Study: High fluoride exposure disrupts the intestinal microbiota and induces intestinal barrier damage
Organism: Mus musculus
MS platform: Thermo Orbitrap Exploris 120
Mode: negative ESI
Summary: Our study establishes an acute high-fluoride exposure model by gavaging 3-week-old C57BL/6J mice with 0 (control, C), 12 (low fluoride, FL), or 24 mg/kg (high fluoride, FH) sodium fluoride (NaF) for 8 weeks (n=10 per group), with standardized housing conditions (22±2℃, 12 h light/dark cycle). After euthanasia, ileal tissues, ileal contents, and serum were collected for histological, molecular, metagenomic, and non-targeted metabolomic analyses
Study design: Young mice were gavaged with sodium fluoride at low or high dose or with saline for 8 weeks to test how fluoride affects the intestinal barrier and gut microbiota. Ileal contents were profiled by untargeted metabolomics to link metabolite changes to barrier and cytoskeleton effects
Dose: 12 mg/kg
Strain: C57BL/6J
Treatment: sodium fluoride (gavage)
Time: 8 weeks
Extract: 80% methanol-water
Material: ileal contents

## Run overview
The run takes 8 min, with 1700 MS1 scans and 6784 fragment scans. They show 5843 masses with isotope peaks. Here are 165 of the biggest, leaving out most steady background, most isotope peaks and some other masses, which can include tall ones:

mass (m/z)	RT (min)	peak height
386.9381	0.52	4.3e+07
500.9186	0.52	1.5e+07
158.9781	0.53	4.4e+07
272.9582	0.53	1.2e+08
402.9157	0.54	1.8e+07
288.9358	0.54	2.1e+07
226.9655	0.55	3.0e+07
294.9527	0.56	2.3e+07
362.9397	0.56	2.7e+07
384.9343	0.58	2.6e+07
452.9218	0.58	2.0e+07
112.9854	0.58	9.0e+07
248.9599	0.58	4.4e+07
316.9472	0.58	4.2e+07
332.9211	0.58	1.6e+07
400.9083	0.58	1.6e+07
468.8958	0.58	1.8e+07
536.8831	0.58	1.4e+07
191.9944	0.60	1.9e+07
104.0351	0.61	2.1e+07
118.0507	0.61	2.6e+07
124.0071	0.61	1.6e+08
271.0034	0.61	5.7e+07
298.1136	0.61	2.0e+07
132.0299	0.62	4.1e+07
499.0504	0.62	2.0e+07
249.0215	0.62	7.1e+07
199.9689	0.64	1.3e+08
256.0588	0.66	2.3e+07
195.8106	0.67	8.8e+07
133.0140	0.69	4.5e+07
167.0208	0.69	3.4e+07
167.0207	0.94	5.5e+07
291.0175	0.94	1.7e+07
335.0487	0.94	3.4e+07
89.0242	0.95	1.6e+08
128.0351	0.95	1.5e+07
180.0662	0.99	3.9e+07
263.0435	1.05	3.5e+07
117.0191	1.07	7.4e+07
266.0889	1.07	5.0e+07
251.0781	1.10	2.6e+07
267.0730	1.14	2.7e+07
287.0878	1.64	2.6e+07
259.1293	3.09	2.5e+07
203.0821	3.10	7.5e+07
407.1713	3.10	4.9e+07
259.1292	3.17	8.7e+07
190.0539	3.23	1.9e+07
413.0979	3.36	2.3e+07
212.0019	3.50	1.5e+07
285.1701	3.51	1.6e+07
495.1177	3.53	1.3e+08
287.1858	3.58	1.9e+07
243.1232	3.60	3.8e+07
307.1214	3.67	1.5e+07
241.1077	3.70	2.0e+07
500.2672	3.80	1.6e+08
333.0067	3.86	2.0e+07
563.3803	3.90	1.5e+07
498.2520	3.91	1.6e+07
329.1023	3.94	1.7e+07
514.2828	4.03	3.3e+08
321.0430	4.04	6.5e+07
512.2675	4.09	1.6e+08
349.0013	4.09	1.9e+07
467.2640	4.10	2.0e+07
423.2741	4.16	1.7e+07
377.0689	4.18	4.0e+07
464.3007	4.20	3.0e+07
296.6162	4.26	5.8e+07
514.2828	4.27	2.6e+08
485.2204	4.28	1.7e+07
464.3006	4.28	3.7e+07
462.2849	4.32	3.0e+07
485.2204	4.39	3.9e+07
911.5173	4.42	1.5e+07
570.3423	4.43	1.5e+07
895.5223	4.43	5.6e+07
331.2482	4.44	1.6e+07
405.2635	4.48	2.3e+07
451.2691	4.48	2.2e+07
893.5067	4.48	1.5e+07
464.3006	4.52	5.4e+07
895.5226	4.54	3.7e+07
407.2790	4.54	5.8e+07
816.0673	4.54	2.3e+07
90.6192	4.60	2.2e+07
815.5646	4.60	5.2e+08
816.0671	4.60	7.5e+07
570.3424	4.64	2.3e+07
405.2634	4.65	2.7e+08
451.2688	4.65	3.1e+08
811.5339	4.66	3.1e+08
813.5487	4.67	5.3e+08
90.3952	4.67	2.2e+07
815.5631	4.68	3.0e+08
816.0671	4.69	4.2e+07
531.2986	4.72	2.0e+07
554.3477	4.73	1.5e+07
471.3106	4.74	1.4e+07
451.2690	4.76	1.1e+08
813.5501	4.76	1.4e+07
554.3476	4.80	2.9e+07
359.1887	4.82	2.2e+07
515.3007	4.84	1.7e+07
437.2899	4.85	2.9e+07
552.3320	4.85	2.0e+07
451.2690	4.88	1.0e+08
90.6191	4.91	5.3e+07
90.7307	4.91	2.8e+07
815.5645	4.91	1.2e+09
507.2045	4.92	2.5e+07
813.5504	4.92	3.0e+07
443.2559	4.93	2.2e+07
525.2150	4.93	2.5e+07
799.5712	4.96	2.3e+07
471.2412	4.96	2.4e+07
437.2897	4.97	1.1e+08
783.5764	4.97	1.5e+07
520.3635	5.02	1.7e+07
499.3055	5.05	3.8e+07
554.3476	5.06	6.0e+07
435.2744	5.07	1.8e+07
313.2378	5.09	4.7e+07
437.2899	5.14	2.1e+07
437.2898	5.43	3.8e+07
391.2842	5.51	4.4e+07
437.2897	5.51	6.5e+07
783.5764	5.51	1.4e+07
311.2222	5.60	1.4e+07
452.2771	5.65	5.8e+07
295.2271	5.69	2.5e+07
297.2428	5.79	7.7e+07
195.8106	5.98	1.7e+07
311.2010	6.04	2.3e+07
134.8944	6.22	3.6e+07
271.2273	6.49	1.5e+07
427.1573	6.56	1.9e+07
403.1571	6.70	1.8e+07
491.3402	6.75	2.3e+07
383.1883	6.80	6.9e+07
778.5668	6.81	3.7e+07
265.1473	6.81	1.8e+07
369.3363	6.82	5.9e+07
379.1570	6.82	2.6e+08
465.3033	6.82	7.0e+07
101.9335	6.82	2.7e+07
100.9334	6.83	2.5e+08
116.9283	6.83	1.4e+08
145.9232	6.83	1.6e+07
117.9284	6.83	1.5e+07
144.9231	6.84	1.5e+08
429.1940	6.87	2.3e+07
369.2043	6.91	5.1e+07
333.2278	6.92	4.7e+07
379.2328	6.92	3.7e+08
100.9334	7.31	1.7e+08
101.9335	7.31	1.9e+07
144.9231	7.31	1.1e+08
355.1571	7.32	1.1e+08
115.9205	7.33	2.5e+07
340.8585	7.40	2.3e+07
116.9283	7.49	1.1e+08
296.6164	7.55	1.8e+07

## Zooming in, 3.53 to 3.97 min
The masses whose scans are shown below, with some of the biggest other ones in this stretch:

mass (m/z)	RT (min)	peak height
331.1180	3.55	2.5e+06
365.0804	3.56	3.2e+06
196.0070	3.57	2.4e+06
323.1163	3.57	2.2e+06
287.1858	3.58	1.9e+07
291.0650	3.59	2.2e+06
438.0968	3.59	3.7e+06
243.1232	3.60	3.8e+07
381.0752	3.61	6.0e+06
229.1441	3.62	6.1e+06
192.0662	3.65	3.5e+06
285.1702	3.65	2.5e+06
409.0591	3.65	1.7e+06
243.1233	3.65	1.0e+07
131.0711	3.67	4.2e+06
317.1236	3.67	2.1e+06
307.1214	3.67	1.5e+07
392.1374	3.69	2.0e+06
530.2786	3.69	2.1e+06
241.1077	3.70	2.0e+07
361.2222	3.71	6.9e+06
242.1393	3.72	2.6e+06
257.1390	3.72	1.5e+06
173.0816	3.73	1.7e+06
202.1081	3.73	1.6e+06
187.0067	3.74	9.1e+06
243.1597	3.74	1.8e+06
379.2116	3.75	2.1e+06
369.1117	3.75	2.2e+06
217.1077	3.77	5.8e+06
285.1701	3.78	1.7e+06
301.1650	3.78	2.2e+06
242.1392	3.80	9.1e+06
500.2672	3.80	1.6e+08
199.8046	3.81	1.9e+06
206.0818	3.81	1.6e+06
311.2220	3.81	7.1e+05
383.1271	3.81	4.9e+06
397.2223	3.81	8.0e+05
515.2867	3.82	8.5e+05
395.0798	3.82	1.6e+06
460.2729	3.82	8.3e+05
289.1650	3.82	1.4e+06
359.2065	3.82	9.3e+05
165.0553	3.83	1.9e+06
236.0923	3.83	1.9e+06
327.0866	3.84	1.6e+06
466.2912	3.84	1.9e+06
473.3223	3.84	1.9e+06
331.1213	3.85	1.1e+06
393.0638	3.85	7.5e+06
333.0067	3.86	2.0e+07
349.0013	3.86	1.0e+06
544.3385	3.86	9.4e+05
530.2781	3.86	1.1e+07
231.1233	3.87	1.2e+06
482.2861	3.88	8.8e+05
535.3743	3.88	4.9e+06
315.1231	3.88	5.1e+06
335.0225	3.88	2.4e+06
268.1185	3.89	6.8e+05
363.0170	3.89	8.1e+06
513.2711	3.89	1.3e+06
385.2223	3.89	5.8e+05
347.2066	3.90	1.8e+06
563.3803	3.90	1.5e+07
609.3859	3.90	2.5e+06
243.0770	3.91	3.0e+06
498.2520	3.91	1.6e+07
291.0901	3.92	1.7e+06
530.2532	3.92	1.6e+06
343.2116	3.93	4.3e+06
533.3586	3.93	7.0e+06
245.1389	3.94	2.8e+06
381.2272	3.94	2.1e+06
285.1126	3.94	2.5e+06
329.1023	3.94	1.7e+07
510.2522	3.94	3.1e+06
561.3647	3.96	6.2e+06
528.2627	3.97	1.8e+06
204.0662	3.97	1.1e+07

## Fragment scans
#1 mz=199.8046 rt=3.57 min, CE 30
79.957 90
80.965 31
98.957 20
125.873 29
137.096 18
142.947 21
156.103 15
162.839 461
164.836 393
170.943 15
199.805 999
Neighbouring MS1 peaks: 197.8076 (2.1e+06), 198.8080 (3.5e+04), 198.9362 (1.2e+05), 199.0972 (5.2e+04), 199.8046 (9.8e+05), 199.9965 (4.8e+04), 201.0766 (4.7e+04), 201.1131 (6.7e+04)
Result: Reads as inorganic or metal-containing ion. Estimated probability 0.80.

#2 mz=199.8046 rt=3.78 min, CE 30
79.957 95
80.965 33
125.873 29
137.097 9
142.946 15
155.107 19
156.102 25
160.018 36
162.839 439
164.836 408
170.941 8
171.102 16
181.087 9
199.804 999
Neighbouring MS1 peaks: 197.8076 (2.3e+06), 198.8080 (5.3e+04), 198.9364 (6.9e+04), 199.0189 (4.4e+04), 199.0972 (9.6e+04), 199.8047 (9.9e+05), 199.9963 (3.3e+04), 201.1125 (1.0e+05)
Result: Reads as inorganic or metal-containing ion. Estimated probability 0.80.

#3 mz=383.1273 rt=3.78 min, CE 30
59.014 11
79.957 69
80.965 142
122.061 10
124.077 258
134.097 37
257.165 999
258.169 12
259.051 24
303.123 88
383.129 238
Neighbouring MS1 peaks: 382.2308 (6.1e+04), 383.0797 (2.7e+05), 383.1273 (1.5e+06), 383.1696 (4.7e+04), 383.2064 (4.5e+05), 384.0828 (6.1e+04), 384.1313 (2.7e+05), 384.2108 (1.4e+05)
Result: Level 4: C17H24N2O6S | [M-H]-.
Peaks:
  80.965: HO3S-
  124.077: C7H10NO-
  257.165: C16H21N2O-
  303.123: C17H19O5- (loss of H4N2OS)
  383.129: C17H23N2O6S- precursor

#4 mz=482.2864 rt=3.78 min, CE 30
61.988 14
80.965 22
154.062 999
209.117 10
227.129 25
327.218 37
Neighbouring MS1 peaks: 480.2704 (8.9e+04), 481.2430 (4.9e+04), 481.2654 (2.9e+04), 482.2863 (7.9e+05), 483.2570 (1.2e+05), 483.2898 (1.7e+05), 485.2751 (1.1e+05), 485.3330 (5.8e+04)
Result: Best ion formula, uncertain: C24H40N3O7-. Estimated probability 0.53.
Peaks:
  154.062: C6H8N3O2-

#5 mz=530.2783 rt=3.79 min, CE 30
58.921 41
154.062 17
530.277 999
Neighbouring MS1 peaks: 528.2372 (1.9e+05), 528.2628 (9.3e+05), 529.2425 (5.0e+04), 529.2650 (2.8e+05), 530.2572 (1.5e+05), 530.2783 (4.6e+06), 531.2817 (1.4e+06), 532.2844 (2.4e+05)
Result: Best ion formula, uncertain: C26H44NO8S-. A better scan would help confirm this.

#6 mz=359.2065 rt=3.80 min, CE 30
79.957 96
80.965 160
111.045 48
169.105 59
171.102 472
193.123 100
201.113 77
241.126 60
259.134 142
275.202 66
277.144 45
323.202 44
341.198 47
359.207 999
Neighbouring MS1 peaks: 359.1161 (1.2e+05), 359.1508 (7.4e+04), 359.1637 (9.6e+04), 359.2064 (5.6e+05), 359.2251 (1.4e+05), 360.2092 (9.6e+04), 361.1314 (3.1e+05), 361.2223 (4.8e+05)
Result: Composition C18H31O7-; not identified further. Estimated probability 0.93.
Peaks:
  111.045: C6H7O2-
  171.102: C9H15O3-
  193.123: C12H17O2-
  201.113: C10H17O4-
  259.134: C16H19O3-
  277.144: C16H21O4-
  359.207: C18H31O7- precursor

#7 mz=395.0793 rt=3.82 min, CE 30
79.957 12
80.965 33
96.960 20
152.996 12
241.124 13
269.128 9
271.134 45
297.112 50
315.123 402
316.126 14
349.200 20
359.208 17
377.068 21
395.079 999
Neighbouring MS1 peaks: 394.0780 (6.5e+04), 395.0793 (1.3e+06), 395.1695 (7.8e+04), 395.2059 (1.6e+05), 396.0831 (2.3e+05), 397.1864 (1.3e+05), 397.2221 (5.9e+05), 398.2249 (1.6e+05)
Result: C18H19O8S-; most likely C18H20O8S as [M-H]-. No structure assigned. Estimated probability 0.79.
Peaks:
  80.965: HO3S-
  96.960: HO4S-
  271.134: C17H19O3-
  297.112: C18H17O4- (loss of H2O4S)
  315.123: C18H19O5- (loss of SO3)
  395.079: C18H19O8S- precursor

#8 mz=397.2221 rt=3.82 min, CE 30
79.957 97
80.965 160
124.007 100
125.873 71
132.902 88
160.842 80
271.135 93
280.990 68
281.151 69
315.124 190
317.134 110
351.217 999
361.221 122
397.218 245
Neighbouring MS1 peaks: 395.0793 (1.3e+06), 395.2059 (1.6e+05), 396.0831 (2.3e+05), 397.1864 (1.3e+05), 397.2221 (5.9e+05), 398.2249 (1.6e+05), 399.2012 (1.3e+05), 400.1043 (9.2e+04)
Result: Composition C21H33O7-; not identified further. Estimated probability 0.98.
Peaks:
  351.217: C20H31O5- (loss of CH2O2)
  397.218: C21H33O7- precursor

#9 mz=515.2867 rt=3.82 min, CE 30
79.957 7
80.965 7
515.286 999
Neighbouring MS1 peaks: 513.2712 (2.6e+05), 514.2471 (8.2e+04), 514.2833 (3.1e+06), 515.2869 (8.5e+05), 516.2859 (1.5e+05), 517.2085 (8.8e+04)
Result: Best ion formula, uncertain: C26H44NO7S-. The selected precursor is its M+1 isotope peak. Estimated probability 0.84.

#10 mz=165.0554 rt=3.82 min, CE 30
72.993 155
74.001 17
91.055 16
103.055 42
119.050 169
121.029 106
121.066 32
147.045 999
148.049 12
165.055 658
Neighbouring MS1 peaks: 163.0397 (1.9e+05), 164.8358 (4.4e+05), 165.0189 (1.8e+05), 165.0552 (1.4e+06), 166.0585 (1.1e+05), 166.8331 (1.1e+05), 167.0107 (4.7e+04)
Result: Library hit: 3-phenyllactic acid; C9H10O3; [M-H]-; O=C(O)C(O)Cc1ccccc1. Could also be Tropic acid (O=C(O)C(CO)c1ccccc1). Compound class: Phenylpropanoic acids.
Peaks:
  72.993: C2HO3- (loss of C7H8)
  91.055: C7H7- (loss of C2H2O3)
  103.055: C8H7- (loss of CH2O3)
  119.050: C8H7O- (loss of CH2O2)
  147.045: C9H7O2- (loss of H2O)
  165.055: C9H9O3- precursor

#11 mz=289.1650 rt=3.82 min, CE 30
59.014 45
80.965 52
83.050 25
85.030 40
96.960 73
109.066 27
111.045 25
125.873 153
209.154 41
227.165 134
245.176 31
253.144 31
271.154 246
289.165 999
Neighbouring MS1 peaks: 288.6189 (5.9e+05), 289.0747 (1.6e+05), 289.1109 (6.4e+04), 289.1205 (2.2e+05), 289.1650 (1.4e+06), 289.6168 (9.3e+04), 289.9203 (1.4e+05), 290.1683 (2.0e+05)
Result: Composition C14H25O6-; not identified further. Estimated probability 1.00. Class: Fatty Acyls.
Peaks:
  59.014: C2H3O2-
  83.050: C5H7O-
  85.030: C4H5O2-
  109.066: C7H9O-
  111.045: C6H7O2-
  209.154: C13H21O2- (loss of CH4O4)
  227.165: C13H23O3- (loss of CH2O3)
  245.176: C13H25O4- (loss of CO2)
  253.144: C14H21O4- (loss of 2 H2O)
  271.154: C14H23O5- (loss of H2O)
  289.165: C14H25O6- precursor

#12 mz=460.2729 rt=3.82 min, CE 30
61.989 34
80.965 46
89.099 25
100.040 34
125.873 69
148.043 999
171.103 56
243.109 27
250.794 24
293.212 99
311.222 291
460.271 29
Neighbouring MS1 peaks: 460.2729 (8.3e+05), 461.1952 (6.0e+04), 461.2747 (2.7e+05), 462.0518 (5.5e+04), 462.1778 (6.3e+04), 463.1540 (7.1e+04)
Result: Formula candidates: C23H42NO6S-, score 0.71. The first would be C23H43NO6S as [M-H]-. If C23H42NO6S-: assigned ions: 311.222 C18H31O4-, 293.212 C18H29O3-, 171.103 C9H15O3-, 148.043 C5H10NO2S-, 80.965 HO3S-.

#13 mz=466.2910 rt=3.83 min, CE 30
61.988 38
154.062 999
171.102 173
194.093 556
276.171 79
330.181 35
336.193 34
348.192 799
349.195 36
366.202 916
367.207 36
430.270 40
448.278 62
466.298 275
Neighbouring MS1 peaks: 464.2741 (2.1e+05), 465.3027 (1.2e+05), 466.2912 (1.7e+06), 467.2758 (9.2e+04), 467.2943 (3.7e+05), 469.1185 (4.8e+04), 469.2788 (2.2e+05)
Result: Best ion formula, uncertain: C24H40N3O6-. Estimated probability 0.51.
Peaks:
  154.062: C6H8N3O2-
  171.102: C9H15O3-
  194.093: C9H12N3O2-
  276.171: C15H22N3O2-
  348.192: C18H26N3O4-
  366.202: C18H28N3O5-
  430.270: C24H36N3O4- (loss of 2 H2O)

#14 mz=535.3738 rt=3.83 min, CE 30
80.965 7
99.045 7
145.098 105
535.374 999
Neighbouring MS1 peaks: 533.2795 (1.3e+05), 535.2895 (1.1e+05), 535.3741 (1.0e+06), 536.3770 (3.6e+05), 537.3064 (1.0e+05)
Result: [M-H]- of C30H52N2O6; a weak lead is Lys-CA, CC(CCC(=O)NC(CCCCN)C(=O)O)C1CCC2C3C(O)CC4CC(O)CCC4(C)C3CC(O)C12C or something close to it. Estimated probability 0.54. Class: Steroids and steroid derivatives.
Candidates for C30H52N2O6 [M-H]-, with the chance of each:
  Lys-CA, CC(CCC(=O)NC(CCCCN)C(=O)O)C1CCC2C3C(O)CC4CC(O)CCC4(C)C3CC(O)C12C, p=0.15
  none of these, p=0.85
Peaks:
  99.045: C5H7O2-
  145.098: C6H13N2O2-
  535.374: C30H51N2O6- precursor

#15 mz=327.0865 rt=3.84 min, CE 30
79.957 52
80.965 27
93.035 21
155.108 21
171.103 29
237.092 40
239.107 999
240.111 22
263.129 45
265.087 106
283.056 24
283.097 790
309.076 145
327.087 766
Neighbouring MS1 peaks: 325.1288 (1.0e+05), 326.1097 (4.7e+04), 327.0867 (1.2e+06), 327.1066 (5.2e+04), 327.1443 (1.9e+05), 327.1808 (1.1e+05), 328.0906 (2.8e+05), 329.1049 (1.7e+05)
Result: C18H15O6-; most likely C18H16O6 as [M-H]-. No structure assigned. Estimated probability 0.99.
Candidates for C18H16O6 [M-H]-, with the chance of each:
  2,4-bis(4-hydroxyphenyl)cyclobutane-1,3-dicarboxylic acid, O=C(O)C1C(c2ccc(O)cc2)C(C(=O)O)C1c1ccc(O)cc1, p=0.28
  O=C(O)C1C(C(=O)O)C(c2ccc(O)cc2)C1c1ccc(O)cc1, p=0.08
  2,4-bis(3-hydroxyphenyl)cyclobutane-1,3-dicarboxylic acid, O=C(O)C1C(c2cccc(O)c2)C(C(=O)O)C1c1cccc(O)c1, p=0.06
  2,4-bis(2-hydroxyphenyl)cyclobutane-1,3-dicarboxylic acid, O=C(O)C1C(c2ccccc2O)C(C(=O)O)C1c1ccccc1O, p=0.04
  none of these, p=0.54
Peaks:
  237.092: C16H13O2- (loss of C2H2O4)
  239.107: C16H15O2- (loss of C2O4)
  265.087: C17H13O3- (loss of CH2O3)
  283.097: C17H15O4- (loss of CO2)
  309.076: C18H13O5- (loss of H2O)
  327.087: C18H15O6- precursor

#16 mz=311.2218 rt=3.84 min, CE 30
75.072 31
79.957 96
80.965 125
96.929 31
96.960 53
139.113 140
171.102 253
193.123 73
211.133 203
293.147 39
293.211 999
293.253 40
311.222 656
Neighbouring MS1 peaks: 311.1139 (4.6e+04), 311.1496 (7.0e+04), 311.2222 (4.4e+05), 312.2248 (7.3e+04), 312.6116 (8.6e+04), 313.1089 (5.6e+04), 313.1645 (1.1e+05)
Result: Composition C18H31O4-; not identified further. Estimated probability 1.00. Class: Fatty Acyls.
Peaks:
  139.113: C9H15O-
  171.102: C9H15O3-
  193.123: C12H17O2-
  211.133: C12H19O3-
  293.211: C18H29O3- (loss of H2O)
  311.222: C18H31O4- precursor

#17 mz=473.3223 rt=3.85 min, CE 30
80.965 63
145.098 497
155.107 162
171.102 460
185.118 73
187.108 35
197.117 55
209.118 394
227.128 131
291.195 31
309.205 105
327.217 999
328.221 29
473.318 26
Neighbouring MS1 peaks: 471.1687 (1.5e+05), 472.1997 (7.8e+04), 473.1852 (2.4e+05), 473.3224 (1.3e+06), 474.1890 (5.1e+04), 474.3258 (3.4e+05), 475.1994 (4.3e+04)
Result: Formula candidates: C24H45N2O7-, score 0.76. If C24H45N2O7-: assigned ions: 327.217 C18H31O5-, 227.128 C12H19O4-, 209.118 C12H17O3-, 197.117 C11H17O3-, 185.118 C10H17O3-, 171.102 C9H15O3-, 155.107 C9H15O2-, 145.098 C6H13N2O2-.

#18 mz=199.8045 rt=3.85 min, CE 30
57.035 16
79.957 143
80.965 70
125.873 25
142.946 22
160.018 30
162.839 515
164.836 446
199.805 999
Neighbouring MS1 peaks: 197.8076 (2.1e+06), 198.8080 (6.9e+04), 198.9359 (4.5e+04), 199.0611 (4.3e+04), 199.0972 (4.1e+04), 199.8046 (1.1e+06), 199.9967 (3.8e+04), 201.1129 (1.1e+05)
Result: Reads as inorganic or metal-containing ion. Estimated probability 0.80.

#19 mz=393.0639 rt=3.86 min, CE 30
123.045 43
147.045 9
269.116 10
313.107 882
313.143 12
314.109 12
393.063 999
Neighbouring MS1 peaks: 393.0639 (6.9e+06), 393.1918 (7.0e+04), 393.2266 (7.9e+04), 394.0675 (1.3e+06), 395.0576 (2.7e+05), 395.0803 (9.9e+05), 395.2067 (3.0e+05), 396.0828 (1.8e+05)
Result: C18H17O8S-; most likely C18H18O8S as [M-H]-. No structure assigned. Estimated probability 0.99.
Peaks:
  123.045: C7H7O2-
  313.107: C18H17O5- (loss of SO3)
  393.063: C18H17O8S- precursor

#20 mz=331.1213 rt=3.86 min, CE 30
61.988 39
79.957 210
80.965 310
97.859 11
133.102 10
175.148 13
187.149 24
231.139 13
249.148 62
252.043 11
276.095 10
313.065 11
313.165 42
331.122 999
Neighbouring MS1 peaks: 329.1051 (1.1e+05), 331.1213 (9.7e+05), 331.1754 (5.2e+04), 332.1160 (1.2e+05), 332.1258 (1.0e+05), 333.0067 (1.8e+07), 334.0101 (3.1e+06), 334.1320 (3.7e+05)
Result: Formula candidates: C15H23O6S-, score 0.34.

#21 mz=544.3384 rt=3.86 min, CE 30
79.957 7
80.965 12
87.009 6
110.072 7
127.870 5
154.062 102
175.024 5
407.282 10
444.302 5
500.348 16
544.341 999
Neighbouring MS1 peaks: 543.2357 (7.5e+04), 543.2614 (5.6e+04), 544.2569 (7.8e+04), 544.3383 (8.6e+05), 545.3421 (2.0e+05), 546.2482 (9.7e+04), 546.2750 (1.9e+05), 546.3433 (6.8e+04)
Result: [M-H]- of C30H47N3O6; probably His-CA, CC(CCC(=O)NC(Cc1cnc[nH]1)C(=O)O)C1CCC2C3C(O)CC4CC(O)CCC4(C)C3CC(O)C12C or a near isomer. Estimated probability 0.81. Class: Steroids and steroid derivatives.
Candidates for C30H47N3O6 [M-H]-, with the chance of each:
  His-CA, CC(CCC(=O)NC(Cc1cnc[nH]1)C(=O)O)C1CCC2C3C(O)CC4CC(O)CCC4(C)C3CC(O)C12C, p=0.10
  CC(CCC(=O)c1ncc(CC(N)C(=O)O)[nH]1)C1CCC2C3C(O)CC4CC(O)CCC4(C)C3CC(O)C12C, p=0.03
  none of these, p=0.87
Peaks:
  87.009: C3H3O3-
  110.072: C5H8N3-
  154.062: C6H8N3O2-
  175.024: C6H7O6-
  407.282: C27H37NO2-•
  444.302: C29H38N3O-
  500.348: C29H46N3O4- (loss of CO2)
  544.341: C30H46N3O6- precursor

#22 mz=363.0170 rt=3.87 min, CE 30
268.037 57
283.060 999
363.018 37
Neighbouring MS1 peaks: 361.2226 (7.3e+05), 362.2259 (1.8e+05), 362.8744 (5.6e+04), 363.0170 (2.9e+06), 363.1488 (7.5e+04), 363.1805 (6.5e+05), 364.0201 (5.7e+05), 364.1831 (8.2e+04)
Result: C16H11O8S-; most likely C16H12O8S as [M-H]-. No structure assigned. Estimated probability 0.96.
Peaks:
  283.060: C16H11O5- (loss of SO3)
  363.018: C16H11O8S- precursor

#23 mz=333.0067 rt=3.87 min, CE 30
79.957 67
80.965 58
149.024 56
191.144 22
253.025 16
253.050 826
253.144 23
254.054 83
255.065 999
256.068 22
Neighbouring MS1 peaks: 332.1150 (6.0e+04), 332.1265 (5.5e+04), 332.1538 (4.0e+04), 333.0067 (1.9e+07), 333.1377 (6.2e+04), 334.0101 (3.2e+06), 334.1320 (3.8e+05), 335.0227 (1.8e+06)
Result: C15H9O7S-; most likely C15H10O7S as [M-H]-. No structure assigned. Much of the strong signal is not assigned to this ion.

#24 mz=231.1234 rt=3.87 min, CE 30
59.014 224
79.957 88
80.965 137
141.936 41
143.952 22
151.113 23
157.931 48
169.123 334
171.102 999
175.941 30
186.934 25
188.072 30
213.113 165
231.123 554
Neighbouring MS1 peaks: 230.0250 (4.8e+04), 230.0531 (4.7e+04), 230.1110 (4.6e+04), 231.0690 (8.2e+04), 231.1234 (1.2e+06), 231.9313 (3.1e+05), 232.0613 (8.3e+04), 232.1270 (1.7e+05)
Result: Composition C11H19O5-; not identified further. Estimated probability 1.00. Class: Hydroxy acids and derivatives.
Peaks:
  59.014: C2H3O2-
  169.123: C10H17O2- (loss of CH2O3)
  171.102: C9H15O3- (loss of C2H4O2)
  213.113: C11H17O4- (loss of H2O)
  231.123: C11H19O5- precursor

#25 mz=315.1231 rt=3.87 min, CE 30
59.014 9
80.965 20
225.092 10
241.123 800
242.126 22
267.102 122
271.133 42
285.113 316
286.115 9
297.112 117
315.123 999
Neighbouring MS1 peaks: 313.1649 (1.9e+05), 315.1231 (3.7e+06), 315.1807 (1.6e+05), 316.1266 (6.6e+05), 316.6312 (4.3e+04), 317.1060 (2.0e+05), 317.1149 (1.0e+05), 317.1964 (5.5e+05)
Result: Composition C18H19O5-; not identified further. Estimated probability 1.00.
Peaks:
  241.123: C16H17O2- (loss of C2H2O3)
  267.102: C17H15O3- (loss of CH4O2)
  271.133: C17H19O3- (loss of CO2)
  285.113: C17H17O4- (loss of CH2O)
  297.112: C18H17O4- (loss of H2O)
  315.123: C18H19O5- precursor

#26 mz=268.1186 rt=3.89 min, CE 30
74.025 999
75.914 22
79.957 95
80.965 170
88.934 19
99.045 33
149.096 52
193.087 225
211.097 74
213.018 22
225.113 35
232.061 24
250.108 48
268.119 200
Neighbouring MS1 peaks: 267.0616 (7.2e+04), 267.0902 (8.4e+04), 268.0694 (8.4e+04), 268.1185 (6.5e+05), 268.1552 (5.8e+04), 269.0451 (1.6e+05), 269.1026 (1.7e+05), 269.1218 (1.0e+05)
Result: Composition C13H18NO5-; not identified further. Estimated probability 1.00. Class: Carboxylic acids and derivatives.
Peaks:
  74.025: C2H4NO2-
  149.096: C10H13O-
  193.087: C11H13O3- (loss of C2H5NO2)
  211.097: C11H15O4- (loss of C2H3NO)
  250.108: C13H16NO4- (loss of H2O)
  268.119: C13H18NO5- precursor

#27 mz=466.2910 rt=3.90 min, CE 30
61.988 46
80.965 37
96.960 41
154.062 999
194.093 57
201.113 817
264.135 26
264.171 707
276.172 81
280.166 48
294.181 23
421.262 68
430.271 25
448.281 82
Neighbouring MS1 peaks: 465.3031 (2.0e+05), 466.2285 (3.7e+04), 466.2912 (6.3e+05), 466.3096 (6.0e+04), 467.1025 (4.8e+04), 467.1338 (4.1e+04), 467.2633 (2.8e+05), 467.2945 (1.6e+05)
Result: Best ion formula, uncertain: C24H40N3O6-. A better scan would help confirm this. Estimated probability 0.72.
Peaks:
  154.062: C6H8N3O2-
  194.093: C9H12N3O2-
  201.113: C10H17O4-
  264.171: C14H22N3O2-
  276.172: C15H22N3O2-
  280.166: C14H22N3O3-
  448.281: C24H38N3O5- (loss of H2O)

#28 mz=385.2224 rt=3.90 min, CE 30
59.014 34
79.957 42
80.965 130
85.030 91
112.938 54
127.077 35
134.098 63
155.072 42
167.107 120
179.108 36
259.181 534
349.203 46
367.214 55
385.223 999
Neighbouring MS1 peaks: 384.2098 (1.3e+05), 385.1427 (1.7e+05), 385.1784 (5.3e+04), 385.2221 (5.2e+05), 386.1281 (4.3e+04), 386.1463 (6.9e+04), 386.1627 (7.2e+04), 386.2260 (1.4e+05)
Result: No annotation.

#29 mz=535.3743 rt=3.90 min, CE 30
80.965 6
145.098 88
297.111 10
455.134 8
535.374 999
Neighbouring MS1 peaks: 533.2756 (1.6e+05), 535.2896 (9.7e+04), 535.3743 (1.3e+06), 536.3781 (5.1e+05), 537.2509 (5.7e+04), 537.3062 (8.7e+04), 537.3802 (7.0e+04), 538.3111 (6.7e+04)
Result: C30H51N2O6-; most likely C30H52N2O6 as [M-H]-. No structure assigned. A better scan would help confirm this. Estimated probability 0.71.
Candidates for C30H52N2O6 [M-H]-, with the chance of each:
  CC(CCC(=O)NCCCCC(N)C(=O)O)C1CCC2C3C(O)CC4CC(O)CCC4(C)C3CC(O)C12C (in silico), p=0.09
  Lys-CA, CC(CCC(=O)NC(CCCCN)C(=O)O)C1CCC2C3C(O)CC4CC(O)CCC4(C)C3CC(O)C12C, p=0.08
  none of these, p=0.83
Peaks:
  145.098: C6H13N2O2-
  535.374: C30H51N2O6- precursor

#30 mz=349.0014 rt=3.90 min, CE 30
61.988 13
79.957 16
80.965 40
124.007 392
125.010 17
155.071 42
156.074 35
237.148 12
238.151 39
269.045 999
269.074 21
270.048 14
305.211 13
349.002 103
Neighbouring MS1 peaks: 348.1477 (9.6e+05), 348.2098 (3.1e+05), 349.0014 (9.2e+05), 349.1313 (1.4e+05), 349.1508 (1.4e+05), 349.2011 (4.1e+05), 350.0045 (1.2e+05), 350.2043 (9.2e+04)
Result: C15H9O8S-; most likely C15H10O8S as [M-H]-. No structure assigned. A better scan would help confirm this. Estimated probability 0.89. The spectrum may be mixed.
Peaks:
  80.965: HO3S-
  269.045: C15H9O5- (loss of SO3)
  349.002: C15H9O8S- precursor

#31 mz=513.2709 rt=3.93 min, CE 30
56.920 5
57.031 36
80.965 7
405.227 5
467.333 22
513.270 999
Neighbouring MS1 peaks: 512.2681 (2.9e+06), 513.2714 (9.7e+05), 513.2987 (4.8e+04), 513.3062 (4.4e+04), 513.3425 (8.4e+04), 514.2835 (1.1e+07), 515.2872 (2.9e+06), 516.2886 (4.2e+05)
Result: Best ion formula, uncertain: C26H41O10-. Another ion of the same compound would help confirm this.

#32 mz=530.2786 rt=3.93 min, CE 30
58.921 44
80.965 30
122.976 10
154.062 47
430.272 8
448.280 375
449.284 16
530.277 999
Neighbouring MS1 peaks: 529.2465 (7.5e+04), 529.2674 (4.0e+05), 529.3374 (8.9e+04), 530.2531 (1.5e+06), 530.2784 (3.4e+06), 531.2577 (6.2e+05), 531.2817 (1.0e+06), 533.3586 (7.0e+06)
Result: Best ion formula, uncertain: C26H44NO8S-. A better scan would help confirm this.

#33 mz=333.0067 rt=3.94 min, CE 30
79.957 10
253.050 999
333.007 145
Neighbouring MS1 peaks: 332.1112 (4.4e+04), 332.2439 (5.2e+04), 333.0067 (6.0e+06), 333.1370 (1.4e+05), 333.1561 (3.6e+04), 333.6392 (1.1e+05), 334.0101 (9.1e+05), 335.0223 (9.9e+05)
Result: C15H9O7S-; most likely C15H10O7S as [M-H]-. No structure assigned. Estimated probability 0.95.
Peaks:
  253.050: C15H9O4- (loss of SO3)
  333.007: C15H9O7S- precursor

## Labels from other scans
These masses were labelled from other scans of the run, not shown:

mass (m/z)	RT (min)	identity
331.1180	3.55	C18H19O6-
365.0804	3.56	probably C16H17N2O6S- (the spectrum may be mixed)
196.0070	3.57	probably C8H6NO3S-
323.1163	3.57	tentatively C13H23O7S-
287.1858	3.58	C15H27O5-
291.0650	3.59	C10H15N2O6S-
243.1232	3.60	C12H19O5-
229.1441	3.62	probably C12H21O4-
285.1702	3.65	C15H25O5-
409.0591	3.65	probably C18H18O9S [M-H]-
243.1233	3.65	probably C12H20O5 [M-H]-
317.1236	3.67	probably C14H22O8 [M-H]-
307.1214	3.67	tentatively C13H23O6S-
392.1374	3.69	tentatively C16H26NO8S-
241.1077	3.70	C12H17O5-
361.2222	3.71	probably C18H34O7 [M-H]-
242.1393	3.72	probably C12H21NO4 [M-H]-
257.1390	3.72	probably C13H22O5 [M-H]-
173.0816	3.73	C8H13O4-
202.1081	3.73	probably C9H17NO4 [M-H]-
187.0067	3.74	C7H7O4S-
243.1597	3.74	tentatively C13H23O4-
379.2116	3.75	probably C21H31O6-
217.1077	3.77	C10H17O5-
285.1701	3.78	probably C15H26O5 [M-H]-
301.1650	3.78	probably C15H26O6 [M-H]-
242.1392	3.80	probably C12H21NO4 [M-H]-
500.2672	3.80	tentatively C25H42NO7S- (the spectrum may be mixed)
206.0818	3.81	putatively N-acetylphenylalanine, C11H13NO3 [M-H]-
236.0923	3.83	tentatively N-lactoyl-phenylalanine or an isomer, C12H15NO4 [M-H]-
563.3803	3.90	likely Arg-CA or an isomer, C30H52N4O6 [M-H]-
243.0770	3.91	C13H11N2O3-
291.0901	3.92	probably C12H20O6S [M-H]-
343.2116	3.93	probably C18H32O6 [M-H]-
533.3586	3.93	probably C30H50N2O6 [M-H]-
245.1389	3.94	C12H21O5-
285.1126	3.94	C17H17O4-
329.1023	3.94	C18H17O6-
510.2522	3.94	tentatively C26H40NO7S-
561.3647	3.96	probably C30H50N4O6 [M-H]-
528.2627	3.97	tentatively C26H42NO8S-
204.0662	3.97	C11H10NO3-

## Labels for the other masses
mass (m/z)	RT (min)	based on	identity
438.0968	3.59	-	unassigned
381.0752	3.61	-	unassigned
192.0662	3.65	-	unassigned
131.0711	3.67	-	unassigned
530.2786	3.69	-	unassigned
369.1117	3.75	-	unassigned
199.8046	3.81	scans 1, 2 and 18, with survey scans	probably an isotope peak of 197.8076
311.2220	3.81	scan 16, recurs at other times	C18H31O4- (perhaps background, or a peak's tail)
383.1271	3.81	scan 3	probably C17H24N2O6S [M-H]-
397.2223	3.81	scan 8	C21H33O7-
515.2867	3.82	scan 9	perhaps an isotope peak of C26H44NO7S-
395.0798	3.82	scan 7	probably C18H20O8S [M-H]-
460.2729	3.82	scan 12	unassigned
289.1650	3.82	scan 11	C14H25O6-
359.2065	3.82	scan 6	C18H31O7-
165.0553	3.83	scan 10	putatively 3-phenyllactic acid or an isomer, C9H10O3 [M-H]-
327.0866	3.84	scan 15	probably C18H16O6 [M-H]-
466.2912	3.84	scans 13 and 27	tentatively C24H40N3O6-
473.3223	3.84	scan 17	unassigned
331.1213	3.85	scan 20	unassigned
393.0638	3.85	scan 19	probably C18H18O8S [M-H]-
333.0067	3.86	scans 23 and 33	probably C15H10O7S [M-H]- (the spectrum may be mixed)
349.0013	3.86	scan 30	probably C15H10O8S [M-H]- (the spectrum may be mixed)
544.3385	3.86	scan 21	likely His-CA or an isomer, C30H47N3O6 [M-H]-
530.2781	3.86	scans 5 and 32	tentatively C26H44NO8S-
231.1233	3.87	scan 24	C11H19O5-
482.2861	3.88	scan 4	tentatively C24H40N3O7-
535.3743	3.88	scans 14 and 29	tentatively Lys-CA or an isomer, C30H52N2O6 [M-H]-
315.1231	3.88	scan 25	C18H19O5-
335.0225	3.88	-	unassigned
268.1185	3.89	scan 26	C13H18NO5-
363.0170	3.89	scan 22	probably C16H12O8S [M-H]-
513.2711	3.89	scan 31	tentatively C26H41O10-
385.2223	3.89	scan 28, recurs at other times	unassigned (perhaps background, or a peak's tail)
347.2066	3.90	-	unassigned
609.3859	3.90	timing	probably [M+HCOO]- of the molecule that gives 563.3803 (likely Arg-CA or an isomer)
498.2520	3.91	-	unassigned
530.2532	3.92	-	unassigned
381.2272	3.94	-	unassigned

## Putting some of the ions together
- At 3.90 min, 2 masses probably come from one molecule, likely Arg-CA or an isomer (C30H52N4O6): 563.3803 [M-H]- and 609.3859 [M+HCOO]-.